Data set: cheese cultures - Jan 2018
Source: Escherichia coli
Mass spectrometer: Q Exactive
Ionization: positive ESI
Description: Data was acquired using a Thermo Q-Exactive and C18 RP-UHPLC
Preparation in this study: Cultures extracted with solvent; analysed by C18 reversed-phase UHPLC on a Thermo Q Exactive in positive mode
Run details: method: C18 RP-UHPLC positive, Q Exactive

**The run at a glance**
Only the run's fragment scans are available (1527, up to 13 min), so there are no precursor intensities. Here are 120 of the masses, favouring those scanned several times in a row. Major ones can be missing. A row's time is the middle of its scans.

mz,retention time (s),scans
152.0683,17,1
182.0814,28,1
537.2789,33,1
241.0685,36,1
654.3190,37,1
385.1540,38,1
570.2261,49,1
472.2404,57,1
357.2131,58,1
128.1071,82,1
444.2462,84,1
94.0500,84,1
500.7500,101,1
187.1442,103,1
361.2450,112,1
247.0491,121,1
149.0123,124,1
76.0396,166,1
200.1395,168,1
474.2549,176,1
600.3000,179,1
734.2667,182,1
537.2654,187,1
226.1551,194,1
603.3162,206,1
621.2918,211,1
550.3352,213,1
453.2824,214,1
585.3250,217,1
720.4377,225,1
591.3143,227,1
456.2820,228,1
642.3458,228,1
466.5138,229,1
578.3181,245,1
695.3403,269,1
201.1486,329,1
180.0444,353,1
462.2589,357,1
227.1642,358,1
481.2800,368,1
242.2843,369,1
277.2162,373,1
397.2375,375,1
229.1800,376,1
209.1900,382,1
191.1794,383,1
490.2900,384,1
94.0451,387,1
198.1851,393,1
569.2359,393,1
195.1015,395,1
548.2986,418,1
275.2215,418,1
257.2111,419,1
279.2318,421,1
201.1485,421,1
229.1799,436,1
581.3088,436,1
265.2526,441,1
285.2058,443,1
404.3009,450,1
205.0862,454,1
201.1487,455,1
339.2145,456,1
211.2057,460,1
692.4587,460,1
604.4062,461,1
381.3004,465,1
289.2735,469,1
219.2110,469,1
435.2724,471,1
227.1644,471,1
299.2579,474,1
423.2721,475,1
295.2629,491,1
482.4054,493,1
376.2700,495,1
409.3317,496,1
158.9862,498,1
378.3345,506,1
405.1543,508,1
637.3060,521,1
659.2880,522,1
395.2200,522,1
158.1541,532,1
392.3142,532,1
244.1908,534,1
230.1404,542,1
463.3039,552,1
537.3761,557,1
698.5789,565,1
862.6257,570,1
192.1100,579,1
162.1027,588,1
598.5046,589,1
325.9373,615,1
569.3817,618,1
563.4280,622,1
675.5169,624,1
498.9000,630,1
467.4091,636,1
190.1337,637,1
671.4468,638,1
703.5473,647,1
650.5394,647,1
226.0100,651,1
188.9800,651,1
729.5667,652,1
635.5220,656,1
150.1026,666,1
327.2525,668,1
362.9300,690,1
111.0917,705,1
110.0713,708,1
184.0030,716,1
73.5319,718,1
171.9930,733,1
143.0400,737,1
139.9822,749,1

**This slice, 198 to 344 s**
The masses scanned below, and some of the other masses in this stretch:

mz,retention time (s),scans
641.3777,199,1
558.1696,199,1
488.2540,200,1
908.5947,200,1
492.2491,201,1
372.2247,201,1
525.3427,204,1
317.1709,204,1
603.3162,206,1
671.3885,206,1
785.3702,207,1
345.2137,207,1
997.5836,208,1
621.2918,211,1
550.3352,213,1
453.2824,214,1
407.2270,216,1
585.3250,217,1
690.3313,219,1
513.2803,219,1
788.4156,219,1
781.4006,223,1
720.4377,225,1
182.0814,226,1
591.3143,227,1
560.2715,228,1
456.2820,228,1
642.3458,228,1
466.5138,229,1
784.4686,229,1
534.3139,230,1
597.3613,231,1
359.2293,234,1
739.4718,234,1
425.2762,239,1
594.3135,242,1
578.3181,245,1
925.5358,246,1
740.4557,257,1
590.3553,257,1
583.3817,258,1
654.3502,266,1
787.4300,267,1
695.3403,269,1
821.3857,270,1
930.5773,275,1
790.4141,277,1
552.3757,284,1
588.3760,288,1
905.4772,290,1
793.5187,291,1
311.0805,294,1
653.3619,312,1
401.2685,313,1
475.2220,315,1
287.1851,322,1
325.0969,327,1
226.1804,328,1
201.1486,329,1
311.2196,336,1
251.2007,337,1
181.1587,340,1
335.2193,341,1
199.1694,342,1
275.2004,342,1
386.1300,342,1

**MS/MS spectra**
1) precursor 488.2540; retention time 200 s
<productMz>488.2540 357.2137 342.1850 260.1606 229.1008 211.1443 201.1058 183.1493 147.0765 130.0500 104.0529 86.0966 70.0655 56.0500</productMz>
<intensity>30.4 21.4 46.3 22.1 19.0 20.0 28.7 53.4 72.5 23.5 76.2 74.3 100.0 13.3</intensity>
Likely formula C21H37N5O6S ([M+H]+, ion C21H38N5O6S+). Likely class: Polypeptides.
Candidates for C21H37N5O6S [M+H]+, with the chance of each: CCC(C)C(NC(=O)C1CCCN1C(=O)C(N)CCSC)C(=O)NC(CCC(N)=O)C(=O)O (in silico) (0.09) | CSCCC(N)C(=O)N1CCCC1C(=O)NC(CC(C)C)C(=O)NC(CCC(N)=O)C(=O)O (in silico) (0.03) | something else (0.88)
Peak assignments: 56.0500 = C3H6N+ | 70.0655 = C4H8N+ | 86.0966 = C5H12N+ | 104.0529 = C4H10NS+ | 130.0500 = C5H8NO3+ | 147.0765 = C5H11N2O3+ | 183.1493 = C10H19N2O+ | 201.1058 = C9H17N2OS+ | 211.1443 = C11H19N2O2+ | 260.1606 = C11H22N3O4+ | 342.1850 = C16H28N3O3S+ (C5H10N2O3 lost) | 357.2137 = C16H29N4O5+ (C5H9NOS lost) | 488.2540 = C21H38N5O6S+ (precursor)

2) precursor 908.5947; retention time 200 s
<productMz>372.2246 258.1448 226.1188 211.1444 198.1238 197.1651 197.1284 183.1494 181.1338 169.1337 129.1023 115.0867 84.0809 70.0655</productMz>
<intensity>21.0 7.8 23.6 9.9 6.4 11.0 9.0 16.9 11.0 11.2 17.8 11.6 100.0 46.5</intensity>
By mass alone: 169.1337 C9H17N2O+, 129.1023 C6H13N2O+, 115.0867 C5H11N2O+, 84.0809 C5H10N+, 70.0655 C4H8N+. No confident formula. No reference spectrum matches.

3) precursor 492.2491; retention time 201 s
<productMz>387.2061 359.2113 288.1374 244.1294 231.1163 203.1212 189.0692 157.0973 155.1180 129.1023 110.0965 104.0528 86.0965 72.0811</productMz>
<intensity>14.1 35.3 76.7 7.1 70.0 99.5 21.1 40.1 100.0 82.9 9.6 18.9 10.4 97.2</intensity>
Likely formula C20H37N5O7S ([M+H]+, ion C20H38N5O7S+). Likely class: Polypeptides.
Candidates for C20H37N5O7S [M+H]+, with the chance of each: CSCCC(NC(=O)C(N)C(C)C)C(=O)NCC(=O)NC(C(=O)NC(CO)C(=O)O)C(C)C (in silico) (0.15) | something else (0.85)
Peak assignments: 72.0811 = C4H10N+ | 86.0965 = C5H12N+ | 104.0528 = C4H10NS+ | 110.0965 = C7H12N+ | 129.1023 = C6H13N2O+ | 155.1180 = C8H15N2O+ | 157.0973 = C7H13N2O2+ | 203.1212 = C9H19N2OS+ | 244.1294 = C10H18N3O4+ | 288.1374 = C12H22N3O3S+ | 359.2113 = C16H31N4O3S+ (C4H7NO4 lost) | 387.2061 = C17H31N4O4S+ (C3H7NO3 lost)

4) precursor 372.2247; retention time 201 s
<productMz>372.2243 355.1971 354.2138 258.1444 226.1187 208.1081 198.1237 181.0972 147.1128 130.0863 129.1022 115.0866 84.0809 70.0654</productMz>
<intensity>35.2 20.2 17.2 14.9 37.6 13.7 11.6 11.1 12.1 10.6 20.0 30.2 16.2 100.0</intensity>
Ion formula C16H30N5O5+; adduct and structure open. Likely class: Polypeptides.
Peak assignments: 70.0654 = C4H8N+ | 84.0809 = C5H10N+ | 115.0866 = C5H11N2O+ | 129.1022 = C6H13N2O+ | 130.0863 = C6H12NO2+ | 147.1128 = C6H15N2O2+ | 181.0972 = C9H13N2O2+ (C7H17N3O3 lost) | 198.1237 = C9H16N3O2+ (C7H14N2O3 lost) | 208.1081 = C10H14N3O2+ (C6H16N2O3 lost) | 226.1187 = C10H16N3O3+ (C6H14N2O2 lost) | 258.1444 = C11H20N3O4+ (C5H10N2O lost) | 354.2138 = C16H28N5O4+ (H2O lost) | 355.1971 = C16H27N4O5+ (NH3 lost) | 372.2243 = C16H30N5O5+ (precursor)

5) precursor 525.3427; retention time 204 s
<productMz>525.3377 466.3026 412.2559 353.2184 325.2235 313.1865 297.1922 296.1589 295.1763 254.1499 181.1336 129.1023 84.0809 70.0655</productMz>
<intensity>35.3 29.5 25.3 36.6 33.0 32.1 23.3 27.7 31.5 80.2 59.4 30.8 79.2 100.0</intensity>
By mass alone: 129.1023 C6H13N2O+, 84.0809 C5H10N+, 70.0655 C4H8N+. No confident formula. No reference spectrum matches.

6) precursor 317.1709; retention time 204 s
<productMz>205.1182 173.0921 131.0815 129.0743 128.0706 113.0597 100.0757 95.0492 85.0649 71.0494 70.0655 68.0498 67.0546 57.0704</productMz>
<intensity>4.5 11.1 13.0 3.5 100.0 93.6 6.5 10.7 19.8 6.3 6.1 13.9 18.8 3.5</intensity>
Likely formula C14H24N2O6 ([M+H]+, ion C14H25N2O6+). Likely class: Carboxylic acids and derivatives.
Candidates for C14H24N2O6 [M+H]+, with the chance of each: COC(=O)C(CCCN(O)C(=O)C=C(C)CCO)NC(C)=O (in silico) (0.17) | CON(CCCC(NC(C)=O)C(=O)O)C(=O)C=C(C)CCO (in silico) (0.03) | something else (0.80)
Peak assignments: 67.0546 = C5H7+ | 68.0498 = C4H6N+ | 70.0655 = C4H8N+ | 71.0494 = C4H7O+ | 85.0649 = C5H9O+ | 95.0492 = C6H7O+ | 100.0757 = C5H10NO+ | 113.0597 = C6H9O2+ | 128.0706 = C6H10NO2+ (C8H15NO4 lost) | 131.0815 = C5H11N2O2+ (C9H14O4 lost) | 173.0921 = C7H13N2O3+ (C7H12O3 lost) | 205.1182 = C8H17N2O4+ (C6H8O2 lost)

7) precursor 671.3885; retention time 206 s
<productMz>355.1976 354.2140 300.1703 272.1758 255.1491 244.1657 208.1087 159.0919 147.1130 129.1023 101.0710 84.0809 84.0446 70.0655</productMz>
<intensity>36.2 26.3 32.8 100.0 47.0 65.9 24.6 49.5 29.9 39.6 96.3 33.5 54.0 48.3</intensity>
Likely formula C33H50N8O7 ([M+H]+, ion C33H51N8O7+). Likely class: Polypeptides.
Peak assignments: 70.0655 = C4H8N+ | 84.0446 = C4H6NO+ | 84.0809 = C5H10N+ | 101.0710 = C4H9N2O+ | 129.1023 = C6H13N2O+ | 147.1130 = C6H15N2O2+ | 159.0919 = C10H11N2+ | 208.1087 = C10H14N3O2+ | 244.1657 = C11H22N3O3+ | 255.1491 = C16H19N2O+ | 272.1758 = C16H22N3O+ | 300.1703 = C17H22N3O2+ | 354.2140 = C16H28N5O4+

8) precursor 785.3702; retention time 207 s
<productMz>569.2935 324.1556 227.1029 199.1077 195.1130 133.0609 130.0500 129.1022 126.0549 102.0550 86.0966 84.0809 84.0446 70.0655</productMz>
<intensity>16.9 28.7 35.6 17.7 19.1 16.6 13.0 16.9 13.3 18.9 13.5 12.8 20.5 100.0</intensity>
Likely formula C33H52N8O14 ([M+H]+, ion C33H53N8O14+). Likely class: Polypeptides.
Candidates for C33H52N8O14 [M+H]+, with the chance of each: CC(C)CC(NC(=O)C(CCC(=O)O)NC(=O)C1CCCN1C(=O)C1CCCN1C(=O)C(CO)NC(=O)C(N)CCC(=O)O)C(=O)NC(CC(N)=O)C(=O)O (in silico) (0.10) | CCC(C)C(NC(=O)C(CCC(=O)O)NC(=O)C1CCCN1C(=O)C1CCCN1C(=O)C(CO)NC(=O)C(N)CCC(=O)O)C(=O)NC(CC(N)=O)C(=O)O (in silico) (0.04) | something else (0.86)
Peak assignments: 70.0655 = C4H8N+ | 84.0446 = C4H6NO+ | 84.0809 = C5H10N+ | 86.0966 = C5H12N+ | 102.0550 = C4H8NO2+ | 126.0549 = C6H8NO2+ | 129.1022 = C6H13N2O+ | 130.0500 = C5H8NO3+ | 133.0609 = C4H9N2O3+ | 195.1130 = C10H15N2O2+ | 199.1077 = C9H15N2O3+ | 227.1029 = C10H15N2O4+

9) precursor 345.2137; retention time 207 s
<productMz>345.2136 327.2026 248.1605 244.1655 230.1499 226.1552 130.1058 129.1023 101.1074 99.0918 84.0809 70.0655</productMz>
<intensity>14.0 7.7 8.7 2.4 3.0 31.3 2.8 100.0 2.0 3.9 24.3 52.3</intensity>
Likely formula C15H28N4O5 ([M+H]+, ion C15H29N4O5+). Likely class: Polypeptides.
Candidates for C15H28N4O5 [M+H]+, with the chance of each: Pro-Lys-Thr, CC(O)C(NC(=O)C(CCCCN)NC(=O)C1CCCN1)C(=O)O (0.46) | something else (0.54)
Peak assignments: 70.0655 = C4H8N+ | 84.0809 = C5H10N+ | 129.1023 = C6H13N2O+ | 226.1552 = C11H20N3O2+ (C4H9NO3 lost) | 248.1605 = C10H22N3O4+ (C5H7NO lost) | 327.2026 = C15H27N4O4+ (H2O lost) | 345.2136 = C15H29N4O5+ (precursor)

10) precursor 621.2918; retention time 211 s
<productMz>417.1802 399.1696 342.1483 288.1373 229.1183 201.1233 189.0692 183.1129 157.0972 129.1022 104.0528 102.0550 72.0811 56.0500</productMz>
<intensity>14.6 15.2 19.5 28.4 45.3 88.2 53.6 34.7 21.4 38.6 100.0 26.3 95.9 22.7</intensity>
Likely formula C25H44N6O10S ([M+H]+, ion C25H45N6O10S+). Likely class: Carboxylic acids and derivatives.
Peak assignments: 56.0500 = C3H6N+ | 72.0811 = C4H10N+ | 102.0550 = C4H8NO2+ | 104.0528 = C4H10NS+ | 129.1022 = C6H13N2O+ | 157.0972 = C7H13N2O2+ | 183.1129 = C9H15N2O2+ | 201.1233 = C9H17N2O3+ | 229.1183 = C10H17N2O4+ | 342.1483 = C15H24N3O4S+

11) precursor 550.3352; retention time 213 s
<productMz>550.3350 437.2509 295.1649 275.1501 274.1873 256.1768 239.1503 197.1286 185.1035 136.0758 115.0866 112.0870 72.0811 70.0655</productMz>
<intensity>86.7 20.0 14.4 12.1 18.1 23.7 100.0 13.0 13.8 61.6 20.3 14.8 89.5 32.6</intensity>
Likely formula C26H43N7O6 ([M+H]+, ion C26H44N7O6+). Likely class: Polypeptides.
Candidates for C26H43N7O6 [M+H]+, with the chance of each: CC(C)CC(NC(=O)C(Cc1ccc(O)cc1)NC(=O)C(CCCN=C(N)N)NC(=O)C(N)C(C)C)C(=O)O (0.12) | CCC(C)C(NC(=O)C(Cc1ccc(O)cc1)NC(=O)C(CCCNC(=N)N)NC(=O)C(N)C(C)C)C(=O)O (in silico) (0.03) | something else (0.85)
Peak assignments: 70.0655 = C4H8N+ | 72.0811 = C4H10N+ | 112.0870 = C5H10N3+ | 115.0866 = C5H11N2O+ | 136.0758 = C8H10NO+ | 185.1035 = C7H13N4O2+ | 197.1286 = C10H17N2O2+ | 239.1503 = C11H19N4O2+ | 256.1768 = C11H22N5O2+ | 274.1873 = C11H24N5O3+ | 295.1649 = C15H23N2O4+ | 437.2509 = C20H33N6O5+ (C6H11NO lost) | 550.3350 = C26H44N7O6+ (precursor)

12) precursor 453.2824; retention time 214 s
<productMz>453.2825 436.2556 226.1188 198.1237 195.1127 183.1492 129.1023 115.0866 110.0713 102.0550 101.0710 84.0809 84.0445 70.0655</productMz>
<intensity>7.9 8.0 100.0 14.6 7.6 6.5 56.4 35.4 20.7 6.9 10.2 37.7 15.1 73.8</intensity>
Likely formula C21H36N6O5 ([M+H]+, ion C21H37N6O5+). Likely class: Carboxylic acids and derivatives.
Candidates for C21H36N6O5 [M+H]+, with the chance of each: CC(C)C1NC(=O)C(CCCCN)NC(=O)C(CCC(N)=O)NC(=O)C2CCCN2C1=O (in silico) (0.07) | CC(C)C1NC(=O)C(CCC(N)=O)NC(=O)C2CCCN2C(=O)C(CCCCN)NC1=O (in silico) (0.04) | something else (0.89)
Peak assignments: 70.0655 = C4H8N+ | 84.0445 = C4H6NO+ | 84.0809 = C5H10N+ | 101.0710 = C4H9N2O+ | 102.0550 = C4H8NO2+ | 110.0713 = C5H8N3+ | 115.0866 = C5H11N2O+ | 129.1023 = C6H13N2O+ | 183.1492 = C10H19N2O+ | 195.1127 = C10H15N2O2+ | 198.1237 = C9H16N3O2+ | 226.1188 = C10H16N3O3+ | 436.2556 = C21H34N5O5+ (NH3 lost) | 453.2825 = C21H37N6O5+ (precursor)

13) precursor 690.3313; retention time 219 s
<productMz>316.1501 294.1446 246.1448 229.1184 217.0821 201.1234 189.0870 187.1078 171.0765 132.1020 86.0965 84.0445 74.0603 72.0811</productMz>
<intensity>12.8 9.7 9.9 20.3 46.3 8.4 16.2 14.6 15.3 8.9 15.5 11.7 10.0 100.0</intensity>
Likely formula C28H47N7O13 ([M+H]+, ion C28H48N7O13+).
Peak assignments: 72.0811 = C4H10N+ | 74.0603 = C3H8NO+ | 84.0445 = C4H6NO+ | 86.0965 = C5H12N+ | 132.1020 = C6H14NO2+ | 171.0765 = C7H11N2O3+ | 187.1078 = C8H15N2O3+ | 189.0870 = C7H13N2O4+ | 201.1234 = C9H17N2O3+ | 217.0821 = C8H13N2O5+ | 229.1184 = C10H17N2O4+ | 246.1448 = C10H20N3O4+ | 294.1446 = C14H20N3O4+ | 316.1501 = C13H22N3O6+

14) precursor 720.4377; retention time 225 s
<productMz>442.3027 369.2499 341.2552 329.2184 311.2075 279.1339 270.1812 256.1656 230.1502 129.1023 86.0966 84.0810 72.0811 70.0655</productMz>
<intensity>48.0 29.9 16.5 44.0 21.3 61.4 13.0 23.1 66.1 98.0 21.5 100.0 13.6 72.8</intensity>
By mass alone: 129.1023 C6H13N2O+, 86.0966 C5H12N+, 84.0810 C5H10N+, 72.0811 C4H10N+, 70.0655 C4H8N+. No confident formula. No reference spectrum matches.

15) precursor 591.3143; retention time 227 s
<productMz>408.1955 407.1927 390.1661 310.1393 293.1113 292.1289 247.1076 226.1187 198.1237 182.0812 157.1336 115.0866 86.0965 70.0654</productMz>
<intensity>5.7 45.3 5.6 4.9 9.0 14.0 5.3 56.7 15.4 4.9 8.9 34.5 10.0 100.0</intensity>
Likely formula C28H42N6O8 ([M+H]+, ion C28H43N6O8+). Likely class: Polypeptides.
Candidates for C28H42N6O8 [M+H]+, with the chance of each: CCC(C)C(NC(=O)C(C)N)C(=O)N1CCCC1C(=O)NC(CCC(N)=O)C(=O)NC(Cc1ccc(O)cc1)C(=O)O (in silico) (0.09) | CC(C)CC(NC(=O)C(C)N)C(=O)N1CCCC1C(=O)NC(CCC(N)=O)C(=O)NC(Cc1ccc(O)cc1)C(=O)O (in silico) (0.03) | something else (0.88)
Peak assignments: 70.0654 = C4H8N+ | 86.0965 = C5H12N+ | 115.0866 = C5H11N2O+ | 157.1336 = C8H17N2O+ | 182.0812 = C9H12NO3+ | 198.1237 = C9H16N3O2+ | 226.1187 = C10H16N3O3+ | 247.1076 = C13H15N2O3+ | 292.1289 = C14H18N3O4+ | 310.1393 = C14H20N3O5+ | 390.1661 = C19H24N3O6+ | 407.1927 = C19H27N4O6+ (C9H16N2O2 lost)

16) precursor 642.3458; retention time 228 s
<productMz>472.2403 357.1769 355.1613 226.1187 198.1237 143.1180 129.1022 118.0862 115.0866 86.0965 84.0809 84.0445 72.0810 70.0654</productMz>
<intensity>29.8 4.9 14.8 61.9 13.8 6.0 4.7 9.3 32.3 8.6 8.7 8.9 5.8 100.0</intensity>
Likely formula C28H47N7O10 ([M+H]+, ion C28H48N7O10+).
Peak assignments: 70.0654 = C4H8N+ | 72.0810 = C4H10N+ | 84.0445 = C4H6NO+ | 84.0809 = C5H10N+ | 86.0965 = C5H12N+ | 115.0866 = C5H11N2O+ | 118.0862 = C5H12NO2+ | 129.1022 = C6H13N2O+ | 143.1180 = C7H15N2O+ | 198.1237 = C9H16N3O2+ | 226.1187 = C10H16N3O3+ | 472.2403 = C20H34N5O8+ (C8H14N2O2 lost)

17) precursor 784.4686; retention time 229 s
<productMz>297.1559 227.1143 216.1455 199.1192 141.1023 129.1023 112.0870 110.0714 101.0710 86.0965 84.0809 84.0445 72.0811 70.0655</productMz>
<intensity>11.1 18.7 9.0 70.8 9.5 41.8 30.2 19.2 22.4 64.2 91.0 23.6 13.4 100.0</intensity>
By mass alone: 141.1023 C7H13N2O+, 129.1023 C6H13N2O+, 112.0870 C5H10N3+, 110.0714 C5H8N3+, 101.0710 C4H9N2O+, 86.0965 C5H12N+, 84.0809 C5H10N+, 84.0445 C4H6NO+, 72.0811 C4H10N+, 70.0655 C4H8N+. No confident formula. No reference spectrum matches.

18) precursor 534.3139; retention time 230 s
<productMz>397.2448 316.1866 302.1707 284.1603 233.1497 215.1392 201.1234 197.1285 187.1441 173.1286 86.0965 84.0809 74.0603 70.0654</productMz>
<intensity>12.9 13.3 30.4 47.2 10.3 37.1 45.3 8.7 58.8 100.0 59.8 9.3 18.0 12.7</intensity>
Likely formula C23H43N5O9 ([M+H]+, ion C23H44N5O9+).
Peak assignments: 70.0654 = C4H8N+ | 74.0603 = C3H8NO+ | 84.0809 = C5H10N+ | 86.0965 = C5H12N+ | 173.1286 = C8H17N2O2+ | 187.1441 = C9H19N2O2+ | 197.1285 = C10H17N2O2+ | 201.1234 = C9H17N2O3+ | 215.1392 = C10H19N2O3+ | 233.1497 = C10H21N2O4+ | 284.1603 = C13H22N3O4+ | 302.1707 = C13H24N3O5+ | 316.1866 = C14H26N3O5+

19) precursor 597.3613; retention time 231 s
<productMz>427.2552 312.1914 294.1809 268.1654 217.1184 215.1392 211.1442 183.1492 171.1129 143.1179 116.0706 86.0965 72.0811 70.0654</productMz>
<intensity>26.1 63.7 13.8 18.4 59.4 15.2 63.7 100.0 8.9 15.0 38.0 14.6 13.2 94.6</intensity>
Likely formula C28H48N6O8 ([M+H]+, ion C28H49N6O8+). Likely class: Polypeptides.
Peak assignments: 70.0654 = C4H8N+ | 72.0811 = C4H10N+ | 86.0965 = C5H12N+ | 116.0706 = C5H10NO2+ | 143.1179 = C7H15N2O+ | 171.1129 = C8H15N2O2+ | 183.1492 = C10H19N2O+ | 211.1442 = C11H19N2O2+ | 215.1392 = C10H19N2O3+ | 217.1184 = C9H17N2O4+ | 268.1654 = C13H22N3O3+ | 294.1809 = C15H24N3O3+ | 312.1914 = C15H26N3O4+ | 427.2552 = C20H35N4O6+ (C8H14N2O2 lost)

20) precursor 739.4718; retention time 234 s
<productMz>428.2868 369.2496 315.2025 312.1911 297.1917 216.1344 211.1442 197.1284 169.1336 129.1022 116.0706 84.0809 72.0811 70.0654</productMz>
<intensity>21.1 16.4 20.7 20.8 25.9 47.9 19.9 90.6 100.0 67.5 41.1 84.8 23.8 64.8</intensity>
Likely formula C35H62N8O9 ([M+H]+, ion C35H63N8O9+).
Peak assignments: 70.0654 = C4H8N+ | 72.0811 = C4H10N+ | 84.0809 = C5H10N+ | 116.0706 = C5H10NO2+ | 129.1022 = C6H13N2O+ | 169.1336 = C9H17N2O+ | 197.1284 = C10H17N2O2+ | 211.1442 = C11H19N2O2+ | 216.1344 = C9H18N3O3+ | 312.1911 = C15H26N3O4+ | 315.2025 = C14H27N4O4+

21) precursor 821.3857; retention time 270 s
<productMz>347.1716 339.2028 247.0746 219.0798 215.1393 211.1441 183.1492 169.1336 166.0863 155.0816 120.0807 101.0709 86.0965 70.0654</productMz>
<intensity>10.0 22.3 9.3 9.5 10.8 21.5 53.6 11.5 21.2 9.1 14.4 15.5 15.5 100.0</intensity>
Tentatively CCC(C)C(NC(=O)C1CCCN1C(=O)C(CCSC)NC(=O)C(N)CC(=O)O)C(=O)NC(CCC(N)=O)C(=O)NC(C)C(=O)NC(Cc1ccccc1)C(=O)O or a related isomer (C37H56N8O11S, [M+H]+). Likely class: Carboxylic acids and derivatives.
Candidates for C37H56N8O11S [M+H]+, with the chance of each: CCC(C)C(NC(=O)C1CCCN1C(=O)C(CCSC)NC(=O)C(N)CC(=O)O)C(=O)NC(CCC(N)=O)C(=O)NC(C)C(=O)NC(Cc1ccccc1)C(=O)O (0.20) | something else (0.80)
Peak assignments: 70.0654 = C4H8N+ | 86.0965 = C5H12N+ | 101.0709 = C4H9N2O+ | 120.0807 = C8H10N+ | 155.0816 = C7H11N2O2+ | 169.1336 = C9H17N2O+ | 183.1492 = C10H19N2O+ | 215.1393 = C10H19N2O3+

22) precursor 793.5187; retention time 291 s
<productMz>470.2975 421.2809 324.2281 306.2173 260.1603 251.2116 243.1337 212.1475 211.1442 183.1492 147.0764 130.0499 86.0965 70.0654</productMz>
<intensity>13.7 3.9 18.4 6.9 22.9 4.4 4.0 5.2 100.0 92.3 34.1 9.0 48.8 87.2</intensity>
Likely formula C39H68N8O9 ([M+H]+, ion C39H69N8O9+). Likely class: Polypeptides.
Peak assignments: 70.0654 = C4H8N+ | 86.0965 = C5H12N+ | 130.0499 = C5H8NO3+ | 147.0764 = C5H11N2O3+ | 183.1492 = C10H19N2O+ | 211.1442 = C11H19N2O2+ | 243.1337 = C11H19N2O4+ | 251.2116 = C15H27N2O+ | 260.1603 = C11H22N3O4+ | 306.2173 = C17H28N3O2+ | 324.2281 = C17H30N3O3+ | 470.2975 = C22H40N5O6+

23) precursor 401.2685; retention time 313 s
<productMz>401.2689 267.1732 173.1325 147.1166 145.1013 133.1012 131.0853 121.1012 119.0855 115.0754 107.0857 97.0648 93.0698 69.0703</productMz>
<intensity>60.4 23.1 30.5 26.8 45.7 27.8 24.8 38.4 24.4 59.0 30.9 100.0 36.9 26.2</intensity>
By mass alone: 173.1325 C13H17+, 147.1166 C11H15+, 145.1013 C11H13+, 133.1012 C10H13+, 131.0853 C10H11+, 121.1012 C9H13+, 119.0855 C9H11+, 115.0754 C6H11O2+, 107.0857 C8H11+, 97.0648 C6H9O+, 93.0698 C7H9+, 69.0703 C5H9+. No confident formula. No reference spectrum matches.

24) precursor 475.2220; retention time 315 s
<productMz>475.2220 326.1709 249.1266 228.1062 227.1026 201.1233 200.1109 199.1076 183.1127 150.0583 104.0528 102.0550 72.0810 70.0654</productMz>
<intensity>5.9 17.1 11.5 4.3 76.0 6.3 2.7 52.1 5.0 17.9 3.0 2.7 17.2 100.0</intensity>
Likely formula C20H34N4O7S ([M+H]+, ion C20H35N4O7S+). Likely class: Polypeptides.
Candidates for C20H34N4O7S [M+H]+, with the chance of each: CSCCC(NC(=O)C(NC(=O)C(CCC(=O)O)NC(=O)C1CCCN1)C(C)C)C(=O)O (in silico) (0.23) | something else (0.77)
Peak assignments: 70.0654 = C4H8N+ | 72.0810 = C4H10N+ | 150.0583 = C5H12NO2S+ | 183.1127 = C9H15N2O2+ | 199.1076 = C9H15N2O3+ | 201.1233 = C9H17N2O3+ | 227.1026 = C10H15N2O4+ | 326.1709 = C15H24N3O5+ (C5H11NO2S lost) | 475.2220 = C20H35N4O7S+ (precursor)

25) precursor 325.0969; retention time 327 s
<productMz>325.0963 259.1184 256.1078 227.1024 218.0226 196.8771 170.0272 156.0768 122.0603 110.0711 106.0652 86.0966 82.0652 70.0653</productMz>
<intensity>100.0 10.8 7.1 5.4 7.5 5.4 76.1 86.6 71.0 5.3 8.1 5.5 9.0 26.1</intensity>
Likely formula C13H16N4O4S ([M+H]+, ion C13H17N4O4S+). Likely class: Benzene and substituted derivatives.
Candidates for C13H16N4O4S [M+H]+, with the chance of each: CNc1ccc(S(=O)(=O)Nc2cc(OC)nc(OC)n2)cc1 (in silico) (0.15) | something else (0.85)
Peak assignments: 70.0653 = C4H8N+ | 82.0652 = C5H8N+ | 86.0966 = C5H12N+ | 106.0652 = C7H8N+ | 110.0711 = C5H8N3+ | 122.0603 = C7H8NO+ | 156.0768 = C6H10N3O2+ (C7H7NO2S lost) | 170.0272 = C7H8NO2S+ (C6H9N3O2 lost) | 218.0226 = C6H8N3O4S+ (C7H9N lost) | 227.1024 = C10H15N2O4+ (C3H2N2S lost) | 259.1184 = C13H15N4O2+ (H2O2S lost) | 325.0963 = C13H17N4O4S+ (precursor)

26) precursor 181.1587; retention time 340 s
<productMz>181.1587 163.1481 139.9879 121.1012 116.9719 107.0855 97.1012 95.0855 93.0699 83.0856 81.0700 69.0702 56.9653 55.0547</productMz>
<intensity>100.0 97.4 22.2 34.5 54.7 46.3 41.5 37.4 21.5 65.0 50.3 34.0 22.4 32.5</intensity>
Ion formula C12H21O+; adduct and structure open.
Peak assignments: 55.0547 = C4H7+ (C8H14O lost) | 69.0702 = C5H9+ (C7H12O lost) | 81.0700 = C6H9+ (C6H12O lost) | 83.0856 = C6H11+ (C6H10O lost) | 93.0699 = C7H9+ (C5H12O lost) | 95.0855 = C7H11+ (C5H10O lost) | 97.1012 = C7H13+ (C5H8O lost) | 107.0855 = C8H11+ (C4H10O lost) | 121.1012 = C9H13+ (C3H8O lost) | 163.1481 = C12H19+ (H2O lost) | 181.1587 = C12H21O+ (precursor)

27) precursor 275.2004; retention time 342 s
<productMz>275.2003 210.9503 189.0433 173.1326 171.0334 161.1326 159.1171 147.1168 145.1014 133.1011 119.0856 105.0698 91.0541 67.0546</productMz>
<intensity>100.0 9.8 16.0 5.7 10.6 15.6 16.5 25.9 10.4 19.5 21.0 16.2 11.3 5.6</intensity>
Ion formula C18H27O2+; adduct and structure open.
Peak assignments: 67.0546 = C5H7+ | 91.0541 = C7H7+ (C11H20O2 lost) | 105.0698 = C8H9+ (C10H18O2 lost) | 119.0856 = C9H11+ (C9H16O2 lost) | 133.1011 = C10H13+ (C8H14O2 lost) | 145.1014 = C11H13+ (C7H14O2 lost) | 147.1168 = C11H15+ (C7H12O2 lost) | 159.1171 = C12H15+ (C6H12O2 lost) | 161.1326 = C12H17+ (C6H10O2 lost) | 173.1326 = C13H17+ (C5H10O2 lost) | 275.2003 = C18H27O2+ (precursor)

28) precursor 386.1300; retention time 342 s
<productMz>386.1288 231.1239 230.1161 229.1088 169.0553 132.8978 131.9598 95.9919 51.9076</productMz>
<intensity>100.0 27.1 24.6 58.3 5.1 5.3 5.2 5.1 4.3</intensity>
Likely formula C18H19N5O3S ([M+H]+, ion C18H20N5O3S+). Likely class: Benzene and substituted derivatives.
Candidates for C18H19N5O3S [M+H]+, with the chance of each: Nc1ccc(S(=O)(=O)Nc2nc3ccccc3nc2N2CCOCC2)cc1 (0.11) | something else (0.89)
Peak assignments: 229.1088 = C12H13N4O+ (C6H7NO2S lost) | 230.1161 = C12H14N4O+• | 231.1239 = C12H15N4O+ (C6H5NO2S lost) | 386.1288 = C18H20N5O3S+ (precursor)

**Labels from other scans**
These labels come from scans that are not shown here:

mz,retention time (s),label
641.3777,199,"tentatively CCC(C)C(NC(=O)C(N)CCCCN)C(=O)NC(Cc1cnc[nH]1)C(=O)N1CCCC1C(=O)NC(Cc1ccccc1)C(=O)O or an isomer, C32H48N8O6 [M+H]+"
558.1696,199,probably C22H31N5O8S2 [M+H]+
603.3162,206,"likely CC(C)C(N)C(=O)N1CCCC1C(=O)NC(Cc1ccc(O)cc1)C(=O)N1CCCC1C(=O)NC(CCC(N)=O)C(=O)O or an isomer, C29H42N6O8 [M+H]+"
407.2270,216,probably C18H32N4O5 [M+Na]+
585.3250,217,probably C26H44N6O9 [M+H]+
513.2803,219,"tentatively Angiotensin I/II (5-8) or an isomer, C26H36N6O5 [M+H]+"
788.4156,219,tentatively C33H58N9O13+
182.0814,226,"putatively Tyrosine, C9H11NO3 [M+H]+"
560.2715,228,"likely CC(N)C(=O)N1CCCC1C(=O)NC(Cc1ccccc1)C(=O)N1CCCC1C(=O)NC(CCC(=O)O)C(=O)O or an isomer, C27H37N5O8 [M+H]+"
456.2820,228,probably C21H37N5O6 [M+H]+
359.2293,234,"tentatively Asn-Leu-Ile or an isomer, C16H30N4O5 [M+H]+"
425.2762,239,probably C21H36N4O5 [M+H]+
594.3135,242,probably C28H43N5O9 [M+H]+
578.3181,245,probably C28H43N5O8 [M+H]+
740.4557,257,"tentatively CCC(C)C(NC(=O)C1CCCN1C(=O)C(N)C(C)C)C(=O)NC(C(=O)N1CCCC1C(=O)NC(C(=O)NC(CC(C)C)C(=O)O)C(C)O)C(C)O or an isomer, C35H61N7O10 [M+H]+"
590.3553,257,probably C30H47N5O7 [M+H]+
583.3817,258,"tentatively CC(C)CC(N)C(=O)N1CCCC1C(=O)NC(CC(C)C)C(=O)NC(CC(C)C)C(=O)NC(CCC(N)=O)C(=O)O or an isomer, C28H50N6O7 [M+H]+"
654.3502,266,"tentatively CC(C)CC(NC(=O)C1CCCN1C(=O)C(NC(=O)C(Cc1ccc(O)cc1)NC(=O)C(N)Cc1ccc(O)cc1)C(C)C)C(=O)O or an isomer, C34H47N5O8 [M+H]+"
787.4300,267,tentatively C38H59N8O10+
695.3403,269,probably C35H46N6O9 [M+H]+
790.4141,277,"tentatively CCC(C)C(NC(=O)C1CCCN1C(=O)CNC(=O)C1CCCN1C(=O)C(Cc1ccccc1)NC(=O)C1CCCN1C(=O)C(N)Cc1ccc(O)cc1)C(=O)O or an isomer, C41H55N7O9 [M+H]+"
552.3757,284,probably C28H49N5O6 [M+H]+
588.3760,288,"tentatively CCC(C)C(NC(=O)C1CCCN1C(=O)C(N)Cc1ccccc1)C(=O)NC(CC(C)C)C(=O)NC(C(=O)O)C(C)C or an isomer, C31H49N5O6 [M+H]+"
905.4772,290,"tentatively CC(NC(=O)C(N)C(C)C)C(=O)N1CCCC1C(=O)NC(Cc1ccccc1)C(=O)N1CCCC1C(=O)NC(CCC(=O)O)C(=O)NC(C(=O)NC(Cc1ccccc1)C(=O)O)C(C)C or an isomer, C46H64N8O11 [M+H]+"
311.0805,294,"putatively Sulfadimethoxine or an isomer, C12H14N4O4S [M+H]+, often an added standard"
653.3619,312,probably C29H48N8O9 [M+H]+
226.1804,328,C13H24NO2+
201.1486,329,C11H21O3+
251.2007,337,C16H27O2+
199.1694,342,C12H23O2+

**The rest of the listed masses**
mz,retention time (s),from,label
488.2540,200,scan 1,probably C21H37N5O6S [M+H]+
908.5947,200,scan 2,unassigned
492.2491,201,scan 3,probably C20H37N5O7S [M+H]+
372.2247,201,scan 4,C16H30N5O5+
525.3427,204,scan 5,unassigned
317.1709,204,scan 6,probably C14H24N2O6 [M+H]+
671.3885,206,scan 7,probably C33H50N8O7 [M+H]+
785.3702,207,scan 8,probably C33H52N8O14 [M+H]+
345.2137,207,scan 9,probably C15H28N4O5 [M+H]+
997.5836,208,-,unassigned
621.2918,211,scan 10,probably C25H44N6O10S [M+H]+
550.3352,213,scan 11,probably C26H43N7O6 [M+H]+
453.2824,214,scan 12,probably C21H36N6O5 [M+H]+
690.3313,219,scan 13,probably C28H47N7O13 [M+H]+
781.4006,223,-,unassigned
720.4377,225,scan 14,unassigned
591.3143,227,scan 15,probably C28H42N6O8 [M+H]+
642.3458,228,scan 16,probably C28H47N7O10 [M+H]+
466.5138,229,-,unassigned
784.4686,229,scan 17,unassigned
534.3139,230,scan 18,probably C23H43N5O9 [M+H]+
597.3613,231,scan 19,probably C28H48N6O8 [M+H]+
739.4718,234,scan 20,probably C35H62N8O9 [M+H]+
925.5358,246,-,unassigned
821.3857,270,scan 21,"tentatively CCC(C)C(NC(=O)C1CCCN1C(=O)C(CCSC)NC(=O)C(N)CC(=O)O)C(=O)NC(CCC(N)=O)C(=O)NC(C)C(=O)NC(Cc1ccccc1)C(=O)O or an isomer, C37H56N8O11S [M+H]+"
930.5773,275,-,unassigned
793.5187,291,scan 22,probably C39H68N8O9 [M+H]+
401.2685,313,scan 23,unassigned
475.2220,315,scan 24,probably C20H34N4O7S [M+H]+
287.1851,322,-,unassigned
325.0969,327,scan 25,probably C13H16N4O4S [M+H]+
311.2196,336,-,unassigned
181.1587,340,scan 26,C12H21O+
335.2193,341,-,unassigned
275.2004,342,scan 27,C18H27O2+
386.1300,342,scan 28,probably C18H19N5O3S [M+H]+